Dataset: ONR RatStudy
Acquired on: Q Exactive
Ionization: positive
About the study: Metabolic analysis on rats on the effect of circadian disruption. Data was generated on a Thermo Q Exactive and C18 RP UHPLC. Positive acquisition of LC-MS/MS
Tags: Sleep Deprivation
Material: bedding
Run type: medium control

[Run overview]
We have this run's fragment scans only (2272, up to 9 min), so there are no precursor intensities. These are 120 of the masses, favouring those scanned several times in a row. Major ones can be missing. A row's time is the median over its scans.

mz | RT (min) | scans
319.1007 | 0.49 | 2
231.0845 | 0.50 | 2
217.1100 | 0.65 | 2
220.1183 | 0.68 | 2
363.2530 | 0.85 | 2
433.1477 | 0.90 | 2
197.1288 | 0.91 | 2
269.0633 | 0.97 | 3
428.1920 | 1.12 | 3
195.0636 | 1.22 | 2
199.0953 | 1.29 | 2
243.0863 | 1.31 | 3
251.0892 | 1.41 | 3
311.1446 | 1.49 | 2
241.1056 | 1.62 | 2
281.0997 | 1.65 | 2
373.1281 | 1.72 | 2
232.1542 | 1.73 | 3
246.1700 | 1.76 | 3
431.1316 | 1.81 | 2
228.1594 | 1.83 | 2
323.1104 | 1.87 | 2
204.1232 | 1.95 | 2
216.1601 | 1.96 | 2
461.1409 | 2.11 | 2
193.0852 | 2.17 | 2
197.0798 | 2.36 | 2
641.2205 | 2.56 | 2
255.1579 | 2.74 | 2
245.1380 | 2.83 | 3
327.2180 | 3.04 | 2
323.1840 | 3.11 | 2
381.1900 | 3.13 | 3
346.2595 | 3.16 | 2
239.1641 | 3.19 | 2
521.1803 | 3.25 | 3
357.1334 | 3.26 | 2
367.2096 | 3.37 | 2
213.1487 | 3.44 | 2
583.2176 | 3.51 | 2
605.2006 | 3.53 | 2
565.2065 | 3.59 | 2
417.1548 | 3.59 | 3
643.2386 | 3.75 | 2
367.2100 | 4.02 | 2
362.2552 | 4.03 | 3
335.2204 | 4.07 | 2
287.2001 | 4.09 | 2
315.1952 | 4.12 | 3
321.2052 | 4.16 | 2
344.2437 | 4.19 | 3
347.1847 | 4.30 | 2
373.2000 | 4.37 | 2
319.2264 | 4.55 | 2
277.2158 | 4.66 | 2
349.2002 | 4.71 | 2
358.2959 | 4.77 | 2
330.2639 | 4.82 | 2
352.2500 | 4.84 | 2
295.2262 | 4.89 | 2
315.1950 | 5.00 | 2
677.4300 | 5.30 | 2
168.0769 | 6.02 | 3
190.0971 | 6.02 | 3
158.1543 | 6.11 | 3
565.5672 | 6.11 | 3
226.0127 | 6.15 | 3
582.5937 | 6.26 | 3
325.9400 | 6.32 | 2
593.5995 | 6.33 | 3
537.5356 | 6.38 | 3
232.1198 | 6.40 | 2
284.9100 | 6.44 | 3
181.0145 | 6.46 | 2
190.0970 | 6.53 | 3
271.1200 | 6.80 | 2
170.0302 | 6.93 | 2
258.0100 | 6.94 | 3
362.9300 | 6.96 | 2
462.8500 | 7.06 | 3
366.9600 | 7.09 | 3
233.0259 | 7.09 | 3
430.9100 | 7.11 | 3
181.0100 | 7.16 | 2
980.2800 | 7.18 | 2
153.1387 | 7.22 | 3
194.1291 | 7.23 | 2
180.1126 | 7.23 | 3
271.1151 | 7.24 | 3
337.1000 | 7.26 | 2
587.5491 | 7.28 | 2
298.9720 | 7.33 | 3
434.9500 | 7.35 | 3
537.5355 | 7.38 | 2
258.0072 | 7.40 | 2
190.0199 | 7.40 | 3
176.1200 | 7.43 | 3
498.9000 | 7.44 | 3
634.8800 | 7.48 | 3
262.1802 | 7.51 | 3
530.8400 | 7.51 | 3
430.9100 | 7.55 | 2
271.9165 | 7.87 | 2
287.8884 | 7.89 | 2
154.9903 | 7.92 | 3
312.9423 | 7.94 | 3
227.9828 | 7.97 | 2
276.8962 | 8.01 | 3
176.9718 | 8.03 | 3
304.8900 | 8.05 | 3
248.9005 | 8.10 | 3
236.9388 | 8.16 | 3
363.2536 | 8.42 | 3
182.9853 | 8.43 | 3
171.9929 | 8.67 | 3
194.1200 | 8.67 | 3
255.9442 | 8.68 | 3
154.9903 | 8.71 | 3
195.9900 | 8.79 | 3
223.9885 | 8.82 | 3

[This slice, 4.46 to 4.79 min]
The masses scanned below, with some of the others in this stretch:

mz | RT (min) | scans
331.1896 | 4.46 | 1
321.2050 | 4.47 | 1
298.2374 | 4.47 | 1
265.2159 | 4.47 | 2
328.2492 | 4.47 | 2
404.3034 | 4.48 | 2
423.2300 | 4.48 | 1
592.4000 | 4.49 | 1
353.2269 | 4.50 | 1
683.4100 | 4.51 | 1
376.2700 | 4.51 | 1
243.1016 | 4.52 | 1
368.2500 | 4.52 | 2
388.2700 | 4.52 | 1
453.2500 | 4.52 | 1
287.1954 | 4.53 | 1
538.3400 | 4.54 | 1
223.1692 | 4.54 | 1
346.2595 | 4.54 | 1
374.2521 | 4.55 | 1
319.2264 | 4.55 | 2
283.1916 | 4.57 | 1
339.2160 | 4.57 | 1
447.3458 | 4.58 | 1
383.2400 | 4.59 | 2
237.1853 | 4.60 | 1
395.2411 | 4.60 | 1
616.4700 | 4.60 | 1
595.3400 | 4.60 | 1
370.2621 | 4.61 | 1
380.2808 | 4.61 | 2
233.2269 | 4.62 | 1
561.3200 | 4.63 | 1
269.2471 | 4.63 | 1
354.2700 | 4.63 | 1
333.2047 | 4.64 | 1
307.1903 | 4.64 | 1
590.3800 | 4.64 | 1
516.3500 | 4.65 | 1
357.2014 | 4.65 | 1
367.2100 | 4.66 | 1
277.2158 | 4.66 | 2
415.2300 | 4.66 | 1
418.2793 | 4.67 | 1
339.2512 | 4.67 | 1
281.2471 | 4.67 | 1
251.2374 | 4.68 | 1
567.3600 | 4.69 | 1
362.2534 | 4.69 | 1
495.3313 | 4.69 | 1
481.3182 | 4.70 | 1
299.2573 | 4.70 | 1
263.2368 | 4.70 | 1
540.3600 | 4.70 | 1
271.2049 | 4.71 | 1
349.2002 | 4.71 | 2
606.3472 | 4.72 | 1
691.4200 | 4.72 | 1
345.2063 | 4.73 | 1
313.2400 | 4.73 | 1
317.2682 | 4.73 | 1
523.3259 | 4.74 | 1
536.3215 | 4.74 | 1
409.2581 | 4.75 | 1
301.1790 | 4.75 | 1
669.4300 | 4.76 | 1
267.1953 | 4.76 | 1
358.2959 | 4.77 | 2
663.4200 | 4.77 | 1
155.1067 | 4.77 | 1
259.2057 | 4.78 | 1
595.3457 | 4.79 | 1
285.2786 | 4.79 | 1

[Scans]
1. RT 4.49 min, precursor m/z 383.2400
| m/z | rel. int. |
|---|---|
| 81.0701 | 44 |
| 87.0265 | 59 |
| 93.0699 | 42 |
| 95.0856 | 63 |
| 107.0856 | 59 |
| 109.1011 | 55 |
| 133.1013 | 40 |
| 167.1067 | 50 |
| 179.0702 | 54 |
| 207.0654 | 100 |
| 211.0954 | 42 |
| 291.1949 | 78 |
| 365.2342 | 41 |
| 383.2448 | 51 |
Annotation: Small ions: 133.1013 C10H13+, 109.1011 C8H13+, 107.0856 C8H11+, 95.0856 C7H11+, 93.0699 C7H9+, 81.0701 C6H9+. Candidate ion formulas, none certain: C21H35O6+ 0.25.

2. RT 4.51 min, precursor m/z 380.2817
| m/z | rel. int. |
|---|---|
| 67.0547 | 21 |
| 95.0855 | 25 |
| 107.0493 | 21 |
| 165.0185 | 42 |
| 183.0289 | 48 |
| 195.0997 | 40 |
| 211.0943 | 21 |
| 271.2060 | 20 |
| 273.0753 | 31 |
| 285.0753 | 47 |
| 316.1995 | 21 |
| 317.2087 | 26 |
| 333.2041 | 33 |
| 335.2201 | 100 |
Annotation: Likely formula C22H34O4 ([M+NH4]+, ion C22H38NO4+). A better scan would help confirm this. Estimated probability 0.74.
Annotated peaks:
  67.0547: C5H7+
  95.0855: C7H11+
  107.0493: C7H7O+
  165.0185: C8H5O4+
  271.2060: C19H27O+
  335.2201: C20H31O4+ (loss of C2H7N)

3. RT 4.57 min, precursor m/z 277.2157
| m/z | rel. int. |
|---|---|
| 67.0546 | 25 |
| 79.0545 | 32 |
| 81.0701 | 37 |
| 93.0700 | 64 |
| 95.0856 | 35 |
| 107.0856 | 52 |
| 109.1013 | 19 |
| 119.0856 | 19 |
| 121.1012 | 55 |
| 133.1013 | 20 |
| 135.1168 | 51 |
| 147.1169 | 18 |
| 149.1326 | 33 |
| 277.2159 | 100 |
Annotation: Ion formula C18H29O2+; adduct and structure open. Estimated probability 1.00.
Annotated peaks:
  67.0546: C5H7+
  79.0545: C6H7+
  81.0701: C6H9+
  93.0700: C7H9+
  95.0856: C7H11+
  107.0856: C8H11+
  109.1013: C8H13+
  119.0856: C9H11+
  121.1012: C9H13+
  133.1013: C10H13+
  135.1168: C10H15+
  147.1169: C11H15+
  149.1326: C11H17+
  277.2159: precursor

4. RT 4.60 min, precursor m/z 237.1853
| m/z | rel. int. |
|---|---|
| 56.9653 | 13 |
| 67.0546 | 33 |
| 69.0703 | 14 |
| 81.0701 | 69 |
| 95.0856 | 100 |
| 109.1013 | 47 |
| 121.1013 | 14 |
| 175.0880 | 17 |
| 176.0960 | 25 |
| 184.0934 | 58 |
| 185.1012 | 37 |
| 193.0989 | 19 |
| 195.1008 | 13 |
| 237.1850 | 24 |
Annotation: Ion formula C15H25O2+; adduct and structure open. Estimated probability 1.00.
Annotated peaks:
  67.0546: C5H7+
  69.0703: C5H9+
  81.0701: C6H9+
  95.0856: C7H11+
  109.1013: C8H13+
  121.1013: C9H13+
  237.1850: precursor

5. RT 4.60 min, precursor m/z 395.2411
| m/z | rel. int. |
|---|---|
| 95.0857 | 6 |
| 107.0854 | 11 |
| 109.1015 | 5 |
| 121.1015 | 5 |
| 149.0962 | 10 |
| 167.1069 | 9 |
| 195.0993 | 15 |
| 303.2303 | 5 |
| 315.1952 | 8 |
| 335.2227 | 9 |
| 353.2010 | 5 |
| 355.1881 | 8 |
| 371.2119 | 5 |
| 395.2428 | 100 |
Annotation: Small ions: 121.1015 C9H13+, 109.1015 C8H13+, 107.0854 C8H11+, 95.0857 C7H11+. Candidate ion formulas, none certain: C20H36NaO6+ 0.26.

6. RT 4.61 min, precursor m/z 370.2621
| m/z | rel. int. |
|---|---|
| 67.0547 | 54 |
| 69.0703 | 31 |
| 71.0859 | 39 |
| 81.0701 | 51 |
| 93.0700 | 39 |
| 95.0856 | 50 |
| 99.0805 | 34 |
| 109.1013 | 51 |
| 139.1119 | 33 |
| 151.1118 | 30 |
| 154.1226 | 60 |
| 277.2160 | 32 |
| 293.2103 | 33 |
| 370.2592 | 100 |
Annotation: Small ions: 109.1013 C8H13+, 95.0856 C7H11+, 93.0700 C7H9+, 81.0701 C6H9+, 71.0859 C5H11+, 69.0703 C5H9+, 67.0547 C5H7+.

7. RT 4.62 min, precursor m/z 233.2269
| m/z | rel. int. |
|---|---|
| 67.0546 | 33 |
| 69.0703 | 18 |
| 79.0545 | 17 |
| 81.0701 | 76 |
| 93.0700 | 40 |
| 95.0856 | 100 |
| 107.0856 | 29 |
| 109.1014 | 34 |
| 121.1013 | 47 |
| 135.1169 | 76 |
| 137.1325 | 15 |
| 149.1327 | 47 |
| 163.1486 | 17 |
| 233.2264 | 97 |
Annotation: Ion formula C17H29+; adduct and structure open. Estimated probability 1.00.
Annotated peaks:
  67.0546: C5H7+
  69.0703: C5H9+
  79.0545: C6H7+
  81.0701: C6H9+
  93.0700: C7H9+
  95.0856: C7H11+
  107.0856: C8H11+
  109.1014: C8H13+
  121.1013: C9H13+
  135.1169: C10H15+ (loss of C7H14)
  137.1325: C10H17+ (loss of C7H12)
  149.1327: C11H17+ (loss of C6H12)
  163.1486: C12H19+ (loss of C5H10)
  233.2264: precursor
Candidates for C17H30O [M+H-H2O]+, with the chance of each:
  heptadeca-7,9,12-trien-6-ol, CCCCC=CCC=CC=CC(O)CCCCC 0.08
  C=CCCCCCC(O)C=CC=CCCCCC (in silico) 0.04
  other 0.88

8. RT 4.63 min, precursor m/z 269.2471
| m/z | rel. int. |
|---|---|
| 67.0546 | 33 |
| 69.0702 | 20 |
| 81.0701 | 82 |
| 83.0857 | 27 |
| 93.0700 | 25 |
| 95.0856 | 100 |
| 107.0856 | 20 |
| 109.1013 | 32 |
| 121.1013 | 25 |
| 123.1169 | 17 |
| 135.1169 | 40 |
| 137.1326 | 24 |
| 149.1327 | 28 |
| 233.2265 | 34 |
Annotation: Ion formula C17H33O2+; adduct and structure open. Estimated probability 1.00.
Annotated peaks:
  67.0546: C5H7+
  69.0702: C5H9+
  81.0701: C6H9+
  83.0857: C6H11+
  93.0700: C7H9+
  95.0856: C7H11+
  107.0856: C8H11+
  109.1013: C8H13+
  121.1013: C9H13+
  123.1169: C9H15+
  135.1169: C10H15+
  137.1326: C10H17+
  233.2265: C17H29+ (loss of 2 H2O)

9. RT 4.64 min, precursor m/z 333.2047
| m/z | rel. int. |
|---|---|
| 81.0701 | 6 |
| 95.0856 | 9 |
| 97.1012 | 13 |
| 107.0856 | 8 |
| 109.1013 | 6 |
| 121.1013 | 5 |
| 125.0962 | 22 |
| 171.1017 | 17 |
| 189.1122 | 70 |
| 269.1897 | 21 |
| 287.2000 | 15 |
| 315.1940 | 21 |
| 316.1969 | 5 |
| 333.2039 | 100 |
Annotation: Ion formula C20H29O4+; adduct and structure open. Estimated probability 0.98.
Annotated peaks:
  81.0701: C6H9+
  95.0856: C7H11+
  97.1012: C7H13+
  107.0856: C8H11+
  109.1013: C8H13+
  121.1013: C9H13+
  125.0962: C8H13O+
  171.1017: C9H15O3+
  189.1122: C9H17O4+
  269.1897: C19H25O+ (loss of CH2O2 + H2O)
  287.2000: C19H27O2+ (loss of CH2O2)
  315.1940: C20H27O3+ (loss of H2O)
  333.2039: precursor

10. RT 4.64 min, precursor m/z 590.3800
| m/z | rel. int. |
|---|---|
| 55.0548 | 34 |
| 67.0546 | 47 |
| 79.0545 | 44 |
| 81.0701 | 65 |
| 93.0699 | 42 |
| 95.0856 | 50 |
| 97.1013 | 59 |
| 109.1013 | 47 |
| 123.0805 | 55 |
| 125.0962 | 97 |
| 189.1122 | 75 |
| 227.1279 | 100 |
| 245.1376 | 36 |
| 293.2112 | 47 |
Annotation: Small ions: 109.1013 C8H13+, 97.1013 C7H13+, 95.0856 C7H11+, 93.0699 C7H9+, 81.0701 C6H9+, 79.0545 C6H7+, 67.0546 C5H7+, 55.0548 C4H7+. Candidate ion formulas, none certain: C30H57NO8P+ 0.22.

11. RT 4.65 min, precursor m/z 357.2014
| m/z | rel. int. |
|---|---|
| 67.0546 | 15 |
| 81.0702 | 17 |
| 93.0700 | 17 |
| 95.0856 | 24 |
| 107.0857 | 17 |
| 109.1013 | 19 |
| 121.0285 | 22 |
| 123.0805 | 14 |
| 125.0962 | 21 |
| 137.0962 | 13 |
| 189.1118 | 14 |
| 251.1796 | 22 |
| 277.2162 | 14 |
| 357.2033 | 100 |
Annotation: Tentative composition C20H30NaO4+. A better scan would help confirm this. Estimated probability 0.66.
Annotated peaks:
  67.0546: C5H7+
  81.0702: C6H9+
  93.0700: C7H9+
  95.0856: C7H11+
  107.0857: C8H11+
  109.1013: C8H13+
  121.0285: C7H5O2+
  123.0805: C8H11O+
  125.0962: C8H13O+
  137.0962: C9H13O+
  189.1118: C9H17O4+
  251.1796: C19H23+
  277.2162: C18H29O2+ (loss of C2HNaO2)
  357.2033: precursor

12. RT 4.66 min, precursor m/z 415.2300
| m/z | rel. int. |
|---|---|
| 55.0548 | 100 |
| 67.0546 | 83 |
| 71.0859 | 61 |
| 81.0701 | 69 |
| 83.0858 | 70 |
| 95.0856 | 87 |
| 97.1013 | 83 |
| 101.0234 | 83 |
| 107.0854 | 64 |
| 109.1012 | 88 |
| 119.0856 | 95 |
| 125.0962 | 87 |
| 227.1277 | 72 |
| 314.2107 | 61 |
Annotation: Small ions: 119.0856 C9H11+, 109.1012 C8H13+, 107.0854 C8H11+, 101.0234 C4H5O3+, 97.1013 C7H13+, 95.0856 C7H11+, 83.0858 C6H11+, 81.0701 C6H9+, 71.0859 C5H11+, 67.0546 C5H7+, 55.0548 C4H7+. Candidate ion formulas, none certain: C21H35O8+ 0.13. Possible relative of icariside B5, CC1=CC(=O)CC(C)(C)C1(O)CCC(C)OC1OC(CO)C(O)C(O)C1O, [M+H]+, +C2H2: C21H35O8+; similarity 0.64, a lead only.

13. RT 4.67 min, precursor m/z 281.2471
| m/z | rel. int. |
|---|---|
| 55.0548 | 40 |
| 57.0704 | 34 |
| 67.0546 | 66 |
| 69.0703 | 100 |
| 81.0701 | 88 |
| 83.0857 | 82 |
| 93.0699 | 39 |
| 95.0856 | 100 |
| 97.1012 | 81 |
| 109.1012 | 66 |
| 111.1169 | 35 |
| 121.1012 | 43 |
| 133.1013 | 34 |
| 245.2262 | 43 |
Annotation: Ion formula C18H33O2+; adduct and structure open. Estimated probability 1.00.
Annotated peaks:
  55.0548: C4H7+
  57.0704: C4H9+
  67.0546: C5H7+
  69.0703: C5H9+
  81.0701: C6H9+
  83.0857: C6H11+
  93.0699: C7H9+
  95.0856: C7H11+
  97.1012: C7H13+
  109.1012: C8H13+
  111.1169: C8H15+
  121.1012: C9H13+
  133.1013: C10H13+
  245.2262: C18H29+ (loss of 2 H2O)

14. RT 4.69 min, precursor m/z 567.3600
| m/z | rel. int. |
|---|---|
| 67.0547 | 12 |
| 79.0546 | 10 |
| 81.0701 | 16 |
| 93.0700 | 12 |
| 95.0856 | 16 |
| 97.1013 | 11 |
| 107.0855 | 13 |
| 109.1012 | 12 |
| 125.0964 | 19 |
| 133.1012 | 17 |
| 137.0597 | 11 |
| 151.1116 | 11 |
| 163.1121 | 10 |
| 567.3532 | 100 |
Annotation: Small ions: 133.1012 C10H13+, 109.1012 C8H13+, 107.0855 C8H11+, 97.1013 C7H13+, 95.0856 C7H11+, 93.0700 C7H9+, 81.0701 C6H9+, 79.0546 C6H7+, 67.0547 C5H7+. Candidate ion formulas, none certain: C35H52O4P+ 0.12.

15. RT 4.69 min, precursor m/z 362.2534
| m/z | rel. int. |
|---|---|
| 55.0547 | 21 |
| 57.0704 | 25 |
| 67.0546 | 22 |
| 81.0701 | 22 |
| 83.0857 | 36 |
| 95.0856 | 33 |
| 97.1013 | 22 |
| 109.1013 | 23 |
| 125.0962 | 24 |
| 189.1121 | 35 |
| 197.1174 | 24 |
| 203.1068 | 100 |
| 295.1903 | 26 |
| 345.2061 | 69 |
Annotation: Tentative composition C18H36NO6+. Another ion of the same compound would help confirm this. Estimated probability 0.64.
Annotated peaks:
  55.0547: C4H7+
  57.0704: C4H9+
  67.0546: C5H7+
  81.0701: C6H9+
  83.0857: C6H11+
  95.0856: C7H11+
  97.1013: C7H13+
  109.1013: C8H13+
  125.0962: C8H13O+
  189.1121: C9H17O4+
  197.1174: C11H17O3+
  295.1903: C17H27O4+

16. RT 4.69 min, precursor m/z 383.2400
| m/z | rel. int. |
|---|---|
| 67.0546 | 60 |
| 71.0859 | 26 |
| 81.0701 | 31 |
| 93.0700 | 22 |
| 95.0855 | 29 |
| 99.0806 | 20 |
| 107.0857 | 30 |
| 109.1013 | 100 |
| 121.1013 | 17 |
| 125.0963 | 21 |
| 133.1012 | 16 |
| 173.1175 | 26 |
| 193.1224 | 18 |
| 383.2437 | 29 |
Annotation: Candidate ion formulas, none certain: C21H35O6+ 0.76; C19H36NaO6+ 0.17. Assuming C21H35O6+: peaks explained: 193.1224 C12H17O2+, 173.1175 C9H17O3+, 133.1012 C10H13+, 125.0963 C8H13O+, 121.1013 C9H13+, 109.1013 C8H13+, 107.0857 C8H11+, 99.0806 C6H11O+, 95.0855 C7H11+, 93.0700 C7H9+, 81.0701 C6H9+, 71.0859 C5H11+, 67.0546 C5H7+. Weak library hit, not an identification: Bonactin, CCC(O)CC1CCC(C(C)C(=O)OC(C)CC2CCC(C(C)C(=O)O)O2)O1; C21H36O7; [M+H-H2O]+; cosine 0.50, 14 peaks. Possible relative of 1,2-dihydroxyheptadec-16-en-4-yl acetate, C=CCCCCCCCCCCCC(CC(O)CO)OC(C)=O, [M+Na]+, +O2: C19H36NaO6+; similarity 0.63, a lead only.

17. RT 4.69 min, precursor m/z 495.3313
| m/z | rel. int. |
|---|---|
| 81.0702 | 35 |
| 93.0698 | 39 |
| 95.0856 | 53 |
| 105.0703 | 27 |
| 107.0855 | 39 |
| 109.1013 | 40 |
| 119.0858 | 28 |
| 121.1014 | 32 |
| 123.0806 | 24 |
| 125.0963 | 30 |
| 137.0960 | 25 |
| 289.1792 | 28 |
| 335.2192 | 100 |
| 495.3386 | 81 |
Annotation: Small ions: 121.1014 C9H13+, 119.0858 C9H11+, 109.1013 C8H13+, 107.0855 C8H11+, 105.0703 C8H9+, 95.0856 C7H11+, 93.0698 C7H9+, 81.0702 C6H9+.

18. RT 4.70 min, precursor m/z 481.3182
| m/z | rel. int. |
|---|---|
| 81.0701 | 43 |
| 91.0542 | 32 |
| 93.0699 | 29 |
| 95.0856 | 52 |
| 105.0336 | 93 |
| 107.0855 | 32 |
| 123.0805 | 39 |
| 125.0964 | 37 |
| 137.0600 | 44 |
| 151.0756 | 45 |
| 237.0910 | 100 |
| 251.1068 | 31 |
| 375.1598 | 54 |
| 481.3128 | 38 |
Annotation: Small ions: 107.0855 C8H11+, 95.0856 C7H11+, 93.0699 C7H9+, 91.0542 C7H7+, 81.0701 C6H9+.

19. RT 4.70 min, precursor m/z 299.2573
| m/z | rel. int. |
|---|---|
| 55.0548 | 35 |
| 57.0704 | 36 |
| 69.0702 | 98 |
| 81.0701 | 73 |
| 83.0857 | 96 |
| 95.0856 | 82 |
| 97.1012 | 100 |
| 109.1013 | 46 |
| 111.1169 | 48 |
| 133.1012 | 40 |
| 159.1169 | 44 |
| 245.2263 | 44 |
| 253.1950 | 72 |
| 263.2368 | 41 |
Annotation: Ion formula C18H35O3+; adduct and structure open. Estimated probability 1.00.
Annotated peaks:
  55.0548: C4H7+
  57.0704: C4H9+
  69.0702: C5H9+
  81.0701: C6H9+
  83.0857: C6H11+
  95.0856: C7H11+
  97.1012: C7H13+
  109.1013: C8H13+
  111.1169: C8H15+
  133.1012: C10H13+
  159.1169: C12H15+
  245.2263: C18H29+ (loss of 3 H2O)
  263.2368: C18H31O+ (loss of 2 H2O)

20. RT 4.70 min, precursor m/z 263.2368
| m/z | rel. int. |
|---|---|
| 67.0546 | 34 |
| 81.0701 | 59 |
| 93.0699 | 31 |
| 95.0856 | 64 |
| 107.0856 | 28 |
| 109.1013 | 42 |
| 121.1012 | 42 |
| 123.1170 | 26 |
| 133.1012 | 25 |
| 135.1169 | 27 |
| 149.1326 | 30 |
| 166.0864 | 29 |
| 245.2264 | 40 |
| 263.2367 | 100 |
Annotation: Ion formula C18H31O+; adduct and structure open. Estimated probability 1.00.
Annotated peaks:
  67.0546: C5H7+
  81.0701: C6H9+
  93.0699: C7H9+
  95.0856: C7H11+
  107.0856: C8H11+
  109.1013: C8H13+
  121.1012: C9H13+
  123.1170: C9H15+
  133.1012: C10H13+
  135.1169: C10H15+
  149.1326: C11H17+
  245.2264: C18H29+ (loss of H2O)
  263.2367: precursor

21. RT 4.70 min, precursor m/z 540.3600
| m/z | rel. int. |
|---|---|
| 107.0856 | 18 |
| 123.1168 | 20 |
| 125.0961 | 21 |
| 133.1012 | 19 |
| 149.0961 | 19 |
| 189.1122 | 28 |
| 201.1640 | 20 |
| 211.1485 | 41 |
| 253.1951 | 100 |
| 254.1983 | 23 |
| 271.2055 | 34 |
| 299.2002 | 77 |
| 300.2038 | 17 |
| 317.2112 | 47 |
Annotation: Small ions: 133.1012 C10H13+, 123.1168 C9H15+, 107.0856 C8H11+.

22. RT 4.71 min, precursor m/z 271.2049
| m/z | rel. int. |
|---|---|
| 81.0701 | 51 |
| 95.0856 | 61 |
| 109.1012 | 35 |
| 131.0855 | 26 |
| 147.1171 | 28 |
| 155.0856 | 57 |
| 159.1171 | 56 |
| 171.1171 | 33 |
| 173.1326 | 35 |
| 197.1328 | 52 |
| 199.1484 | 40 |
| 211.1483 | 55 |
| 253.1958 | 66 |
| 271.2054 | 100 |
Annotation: Ion formula C19H27O+; adduct and structure open. Estimated probability 1.00. Likely class: Steroids and steroid derivatives.
Annotated peaks:
  81.0701: C6H9+
  95.0856: C7H11+
  109.1012: C8H13+
  131.0855: C10H11+
  147.1171: C11H15+
  155.0856: C12H11+
  159.1171: C12H15+
  171.1171: C13H15+
  173.1326: C13H17+ (loss of C6H10O)
  197.1328: C15H17+ (loss of C4H10O)
  199.1484: C15H19+ (loss of C4H8O)
  211.1483: C16H19+ (loss of C3H8O)
  253.1958: C19H25+ (loss of H2O)
  271.2054: precursor

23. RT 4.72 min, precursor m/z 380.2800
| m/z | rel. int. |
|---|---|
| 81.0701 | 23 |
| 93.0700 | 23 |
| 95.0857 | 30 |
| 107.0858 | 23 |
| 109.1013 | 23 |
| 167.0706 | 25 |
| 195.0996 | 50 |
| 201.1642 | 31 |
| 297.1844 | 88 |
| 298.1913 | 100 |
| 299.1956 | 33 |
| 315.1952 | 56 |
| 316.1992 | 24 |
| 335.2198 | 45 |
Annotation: Tentative composition C22H38NO4+. Estimated probability 0.84.
Annotated peaks:
  81.0701: C6H9+
  93.0700: C7H9+
  95.0857: C7H11+
  107.0858: C8H11+
  109.1013: C8H13+
  167.0706: C9H11O3+
  201.1642: C15H21+
  298.1913: C20H26O2+•
  335.2198: C20H31O4+ (loss of C2H7N)

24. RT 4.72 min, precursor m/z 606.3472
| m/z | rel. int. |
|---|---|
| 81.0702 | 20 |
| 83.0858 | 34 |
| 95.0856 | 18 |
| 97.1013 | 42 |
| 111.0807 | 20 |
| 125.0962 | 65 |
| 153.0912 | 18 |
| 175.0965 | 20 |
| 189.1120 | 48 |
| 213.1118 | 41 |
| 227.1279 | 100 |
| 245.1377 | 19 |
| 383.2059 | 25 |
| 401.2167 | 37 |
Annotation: Tentative composition C29H52NO12+.
Annotated peaks:
  81.0702: C6H9+
  83.0858: C6H11+
  95.0856: C7H11+
  97.1013: C7H13+
  111.0807: C7H11O+
  125.0962: C8H13O+
  153.0912: C9H13O2+
  175.0965: C8H15O4+
  189.1120: C9H17O4+
  213.1118: C11H17O4+
  227.1279: C12H19O4+
  245.1377: C12H21O5+
  383.2059: C20H31O7+
  401.2167: C20H33O8+

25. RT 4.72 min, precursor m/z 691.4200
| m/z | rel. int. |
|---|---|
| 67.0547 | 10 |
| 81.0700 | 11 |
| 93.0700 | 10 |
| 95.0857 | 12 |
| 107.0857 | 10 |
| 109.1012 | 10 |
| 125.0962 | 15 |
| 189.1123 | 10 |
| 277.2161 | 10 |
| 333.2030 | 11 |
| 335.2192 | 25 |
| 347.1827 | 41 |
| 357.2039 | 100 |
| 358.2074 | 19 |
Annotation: Small ions: 109.1012 C8H13+, 107.0857 C8H11+, 95.0857 C7H11+, 93.0700 C7H9+, 81.0700 C6H9+, 67.0547 C5H7+.

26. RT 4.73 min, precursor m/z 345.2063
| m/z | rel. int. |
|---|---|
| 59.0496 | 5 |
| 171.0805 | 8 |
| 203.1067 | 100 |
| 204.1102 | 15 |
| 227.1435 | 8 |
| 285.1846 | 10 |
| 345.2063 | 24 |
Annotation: Likely formula C21H28O4 ([M+H]+, ion C21H29O4+). Estimated probability 0.96. Likely class: Prenol lipids.
Annotated peaks:
  59.0496: C3H7O+
  171.0805: C12H11O+
  203.1067: C13H15O2+
  227.1435: C16H19O+
  285.1846: C19H25O2+ (loss of C2H4O2)
  345.2063: precursor
Candidates for C21H28O4 [M+H]+, with the chance of each:
  Methyl 15-hydroxy-7-oxodehydroabietate, COC(=O)C1(C)CCCC2(C)c3ccc(C(C)(C)O)cc3C(=O)CC12 0.38
  COC(=O)C1(C)CCCC2(C)c3cc(OC)c(C(C)=O)cc3CCC12 0.27
  COC(=O)C1(C)CCCC2(C)c3cc(O)c(C(C)C)cc3C(=O)CC12 0.05
  other 0.30

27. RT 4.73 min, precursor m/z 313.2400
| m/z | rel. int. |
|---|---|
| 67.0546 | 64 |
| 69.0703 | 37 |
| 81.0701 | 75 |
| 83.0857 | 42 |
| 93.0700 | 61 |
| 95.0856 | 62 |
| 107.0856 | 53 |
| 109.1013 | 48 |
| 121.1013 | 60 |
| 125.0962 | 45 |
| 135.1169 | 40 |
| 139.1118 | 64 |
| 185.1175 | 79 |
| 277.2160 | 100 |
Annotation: Ion formula C18H33O4+; adduct and structure open. Estimated probability 1.00.
Annotated peaks:
  67.0546: C5H7+
  69.0703: C5H9+
  81.0701: C6H9+
  83.0857: C6H11+
  93.0700: C7H9+
  95.0856: C7H11+
  107.0856: C8H11+
  109.1013: C8H13+
  121.1013: C9H13+
  125.0962: C8H13O+
  135.1169: C10H15+
  139.1118: C9H15O+
  185.1175: C10H17O3+
  277.2160: C18H29O2+ (loss of 2 H2O)

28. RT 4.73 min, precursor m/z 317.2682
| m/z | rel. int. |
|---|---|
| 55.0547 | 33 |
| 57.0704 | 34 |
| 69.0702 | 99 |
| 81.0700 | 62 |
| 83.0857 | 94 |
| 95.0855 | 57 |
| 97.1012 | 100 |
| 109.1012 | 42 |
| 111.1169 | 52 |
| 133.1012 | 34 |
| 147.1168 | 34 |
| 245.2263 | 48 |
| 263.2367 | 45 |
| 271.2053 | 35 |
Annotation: Likely 9,10-Dihydroxystearic acid, CCCCCCCCC(O)C(O)CCCCCCCC(=O)O or a close isomer (C18H36O4, [M+H]+). Estimated probability 0.83.
Annotated peaks:
  55.0547: C4H7+
  57.0704: C4H9+
  69.0702: C5H9+
  81.0700: C6H9+
  83.0857: C6H11+
  95.0855: C7H11+
  97.1012: C7H13+
  109.1012: C8H13+
  111.1169: C8H15+
  133.1012: C10H13+
  147.1168: C11H15+
  245.2263: C18H29+
  263.2367: C18H31O+ (loss of 3 H2O)

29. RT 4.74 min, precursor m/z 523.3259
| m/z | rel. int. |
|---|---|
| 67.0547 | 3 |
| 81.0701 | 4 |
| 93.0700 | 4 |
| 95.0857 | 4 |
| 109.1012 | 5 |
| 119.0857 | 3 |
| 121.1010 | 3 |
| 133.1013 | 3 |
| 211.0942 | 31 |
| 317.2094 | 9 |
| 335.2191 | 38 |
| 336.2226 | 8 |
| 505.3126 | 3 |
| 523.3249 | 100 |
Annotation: Likely formula C27H48O8 ([M+Na]+, ion C27H48NaO8+). Estimated probability 0.75.
Annotated peaks:
  67.0547: C5H7+
  81.0701: C6H9+
  93.0700: C7H9+
  95.0857: C7H11+
  109.1012: C8H13+
  119.0857: C9H11+
  121.1010: C9H13+
  133.1013: C10H13+
  211.0942: C9H16NaO4+
  317.2094: C18H30NaO3+
  335.2191: C18H32NaO4+
  505.3126: C27H46NaO7+ (loss of H2O)
  523.3249: precursor

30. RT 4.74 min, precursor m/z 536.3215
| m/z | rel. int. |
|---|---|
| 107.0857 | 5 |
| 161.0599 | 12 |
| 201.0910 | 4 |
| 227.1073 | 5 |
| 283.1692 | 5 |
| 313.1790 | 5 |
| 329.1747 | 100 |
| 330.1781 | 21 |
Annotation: Tentative composition C29H46NO8+. Estimated probability 0.63.
Annotated peaks:
  107.0857: C8H11+
  161.0599: C10H9O2+
  201.0910: C13H13O2+
  227.1073: C15H15O2+
  283.1692: C19H23O2+
  313.1790: C20H25O3+
  329.1747: C20H25O4+

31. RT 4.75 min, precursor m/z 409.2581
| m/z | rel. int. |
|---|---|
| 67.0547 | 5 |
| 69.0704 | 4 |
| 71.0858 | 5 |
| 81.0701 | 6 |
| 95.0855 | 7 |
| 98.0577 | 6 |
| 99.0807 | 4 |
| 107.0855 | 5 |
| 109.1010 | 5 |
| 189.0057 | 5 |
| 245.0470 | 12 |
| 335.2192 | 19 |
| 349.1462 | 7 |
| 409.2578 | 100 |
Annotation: Tentative composition C23H37O6+. Estimated probability 0.55.
Annotated peaks:
  67.0547: C5H7+
  69.0704: C5H9+
  71.0858: C5H11+
  81.0701: C6H9+
  95.0855: C7H11+
  99.0807: C6H11O+
  107.0855: C8H11+
  109.1010: C8H13+
  409.2578: precursor

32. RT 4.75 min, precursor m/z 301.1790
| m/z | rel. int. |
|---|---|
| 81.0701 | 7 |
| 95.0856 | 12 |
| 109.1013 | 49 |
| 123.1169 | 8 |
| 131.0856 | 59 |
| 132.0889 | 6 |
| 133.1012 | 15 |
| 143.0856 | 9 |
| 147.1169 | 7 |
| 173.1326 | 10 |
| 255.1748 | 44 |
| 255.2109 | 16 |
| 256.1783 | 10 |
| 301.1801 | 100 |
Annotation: Likely formula C19H24O3 ([M+H]+, ion C19H25O3+). Estimated probability 0.96.
Annotated peaks:
  81.0701: C6H9+
  95.0856: C7H11+
  109.1013: C8H13+
  123.1169: C9H15+
  131.0856: C10H11+
  133.1012: C10H13+
  143.0856: C11H11+
  147.1169: C11H15+
  173.1326: C13H17+
  255.1748: C18H23O+ (loss of CH2O2)
  301.1801: precursor
Candidates for C19H24O3 [M+H]+, with the chance of each:
  Angustanoic acid G, CC(=O)c1ccc2c(c1)CCC1C(C)(C(=O)O)CCCC21C 0.49
  other 0.51

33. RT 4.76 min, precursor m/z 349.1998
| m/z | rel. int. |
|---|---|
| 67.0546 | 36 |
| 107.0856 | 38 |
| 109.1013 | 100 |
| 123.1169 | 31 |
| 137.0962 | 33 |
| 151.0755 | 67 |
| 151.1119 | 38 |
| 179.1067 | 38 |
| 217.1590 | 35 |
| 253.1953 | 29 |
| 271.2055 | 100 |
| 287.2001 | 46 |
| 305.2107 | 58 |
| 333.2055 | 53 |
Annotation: Likely formula C20H28O5 ([M+H]+, ion C20H29O5+). Estimated probability 0.75.
Annotated peaks:
  67.0546: C5H7+
  107.0856: C8H11+
  109.1013: C8H13+
  123.1169: C9H15+
  137.0962: C9H13O+
  151.0755: C9H11O2+
  151.1119: C10H15O+
  179.1067: C11H15O2+
  217.1590: C15H21O+
  253.1953: C19H25+ (loss of CH4O5)
  271.2055: C19H27O+ (loss of CH2O4)
  287.2001: C19H27O2+ (loss of CH2O3)
  305.2107: C19H29O3+ (loss of CO2)

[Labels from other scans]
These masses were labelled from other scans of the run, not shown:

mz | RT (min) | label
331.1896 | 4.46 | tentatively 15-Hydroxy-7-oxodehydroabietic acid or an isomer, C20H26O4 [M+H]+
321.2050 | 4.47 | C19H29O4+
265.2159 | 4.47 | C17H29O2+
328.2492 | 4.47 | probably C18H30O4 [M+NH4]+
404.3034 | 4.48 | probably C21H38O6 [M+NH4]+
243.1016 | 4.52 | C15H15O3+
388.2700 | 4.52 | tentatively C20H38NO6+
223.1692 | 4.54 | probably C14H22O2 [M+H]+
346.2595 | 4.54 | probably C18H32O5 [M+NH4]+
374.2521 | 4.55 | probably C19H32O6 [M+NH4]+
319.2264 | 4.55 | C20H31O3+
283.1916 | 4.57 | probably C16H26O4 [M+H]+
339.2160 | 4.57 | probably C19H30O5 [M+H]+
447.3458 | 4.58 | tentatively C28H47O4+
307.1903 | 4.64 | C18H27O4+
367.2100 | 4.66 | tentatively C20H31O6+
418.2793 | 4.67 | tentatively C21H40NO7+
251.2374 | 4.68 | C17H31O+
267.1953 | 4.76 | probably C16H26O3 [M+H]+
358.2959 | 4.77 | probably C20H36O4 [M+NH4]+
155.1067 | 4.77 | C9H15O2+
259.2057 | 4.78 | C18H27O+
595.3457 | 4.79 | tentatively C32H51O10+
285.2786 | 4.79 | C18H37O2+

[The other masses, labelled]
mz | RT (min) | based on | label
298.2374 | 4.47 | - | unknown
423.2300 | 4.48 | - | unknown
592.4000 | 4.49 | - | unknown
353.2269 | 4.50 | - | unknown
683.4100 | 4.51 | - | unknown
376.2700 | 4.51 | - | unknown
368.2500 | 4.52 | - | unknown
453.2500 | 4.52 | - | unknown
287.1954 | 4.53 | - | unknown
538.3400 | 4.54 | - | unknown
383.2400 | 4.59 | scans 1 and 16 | unknown
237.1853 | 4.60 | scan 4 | C15H25O2+
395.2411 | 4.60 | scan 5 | unknown
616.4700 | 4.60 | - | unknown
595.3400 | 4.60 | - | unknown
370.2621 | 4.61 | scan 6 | unknown
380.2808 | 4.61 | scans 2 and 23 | probably C22H34O4 [M+NH4]+
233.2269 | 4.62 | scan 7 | C17H29+
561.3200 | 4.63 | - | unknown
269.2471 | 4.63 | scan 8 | C17H33O2+
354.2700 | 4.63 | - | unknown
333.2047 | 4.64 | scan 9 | C20H29O4+
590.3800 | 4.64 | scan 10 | unknown
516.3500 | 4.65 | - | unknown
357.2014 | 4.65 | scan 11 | tentatively C20H30NaO4+
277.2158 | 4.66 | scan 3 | C18H29O2+
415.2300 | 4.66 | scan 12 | unknown
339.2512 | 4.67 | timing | probably [M+Na]+ of the molecule that gives 317.2682 (likely 9,10-Dihydroxystearic acid or an isomer)
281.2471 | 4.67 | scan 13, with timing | probably [M+H-2H2O]+ of the molecule that gives 317.2682 (likely 9,10-Dihydroxystearic acid or an isomer)
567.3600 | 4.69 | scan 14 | unknown
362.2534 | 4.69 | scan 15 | tentatively C18H36NO6+
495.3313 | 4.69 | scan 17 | unknown
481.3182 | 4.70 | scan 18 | unknown
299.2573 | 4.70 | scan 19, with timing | probably [M+H-H2O]+ of the molecule that gives 317.2682 (likely 9,10-Dihydroxystearic acid or an isomer)
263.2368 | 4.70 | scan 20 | C18H31O+
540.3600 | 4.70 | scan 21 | unknown
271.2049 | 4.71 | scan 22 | C19H27O+
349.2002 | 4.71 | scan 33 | probably C20H28O5 [M+H]+
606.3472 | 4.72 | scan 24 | tentatively C29H52NO12+
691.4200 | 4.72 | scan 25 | unknown
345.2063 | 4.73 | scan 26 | probably C21H28O4 [M+H]+
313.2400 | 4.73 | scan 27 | C18H33O4+
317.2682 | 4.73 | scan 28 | likely 9,10-Dihydroxystearic acid or an isomer, C18H36O4 [M+H]+
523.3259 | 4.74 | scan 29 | probably C27H48O8 [M+Na]+
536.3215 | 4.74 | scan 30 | tentatively C29H46NO8+
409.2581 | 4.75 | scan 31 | tentatively C23H37O6+
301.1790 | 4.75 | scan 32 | probably C19H24O3 [M+H]+
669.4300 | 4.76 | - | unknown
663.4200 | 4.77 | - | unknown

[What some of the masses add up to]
- At 4.73 min, 4 masses probably come from one molecule, likely 9,10-Dihydroxystearic acid or an isomer (C18H36O4): 317.2682 [M+H]+, 339.2512 [M+Na]+, 299.2573 [M+H-H2O]+ and 281.2471 [M+H-2H2O]+.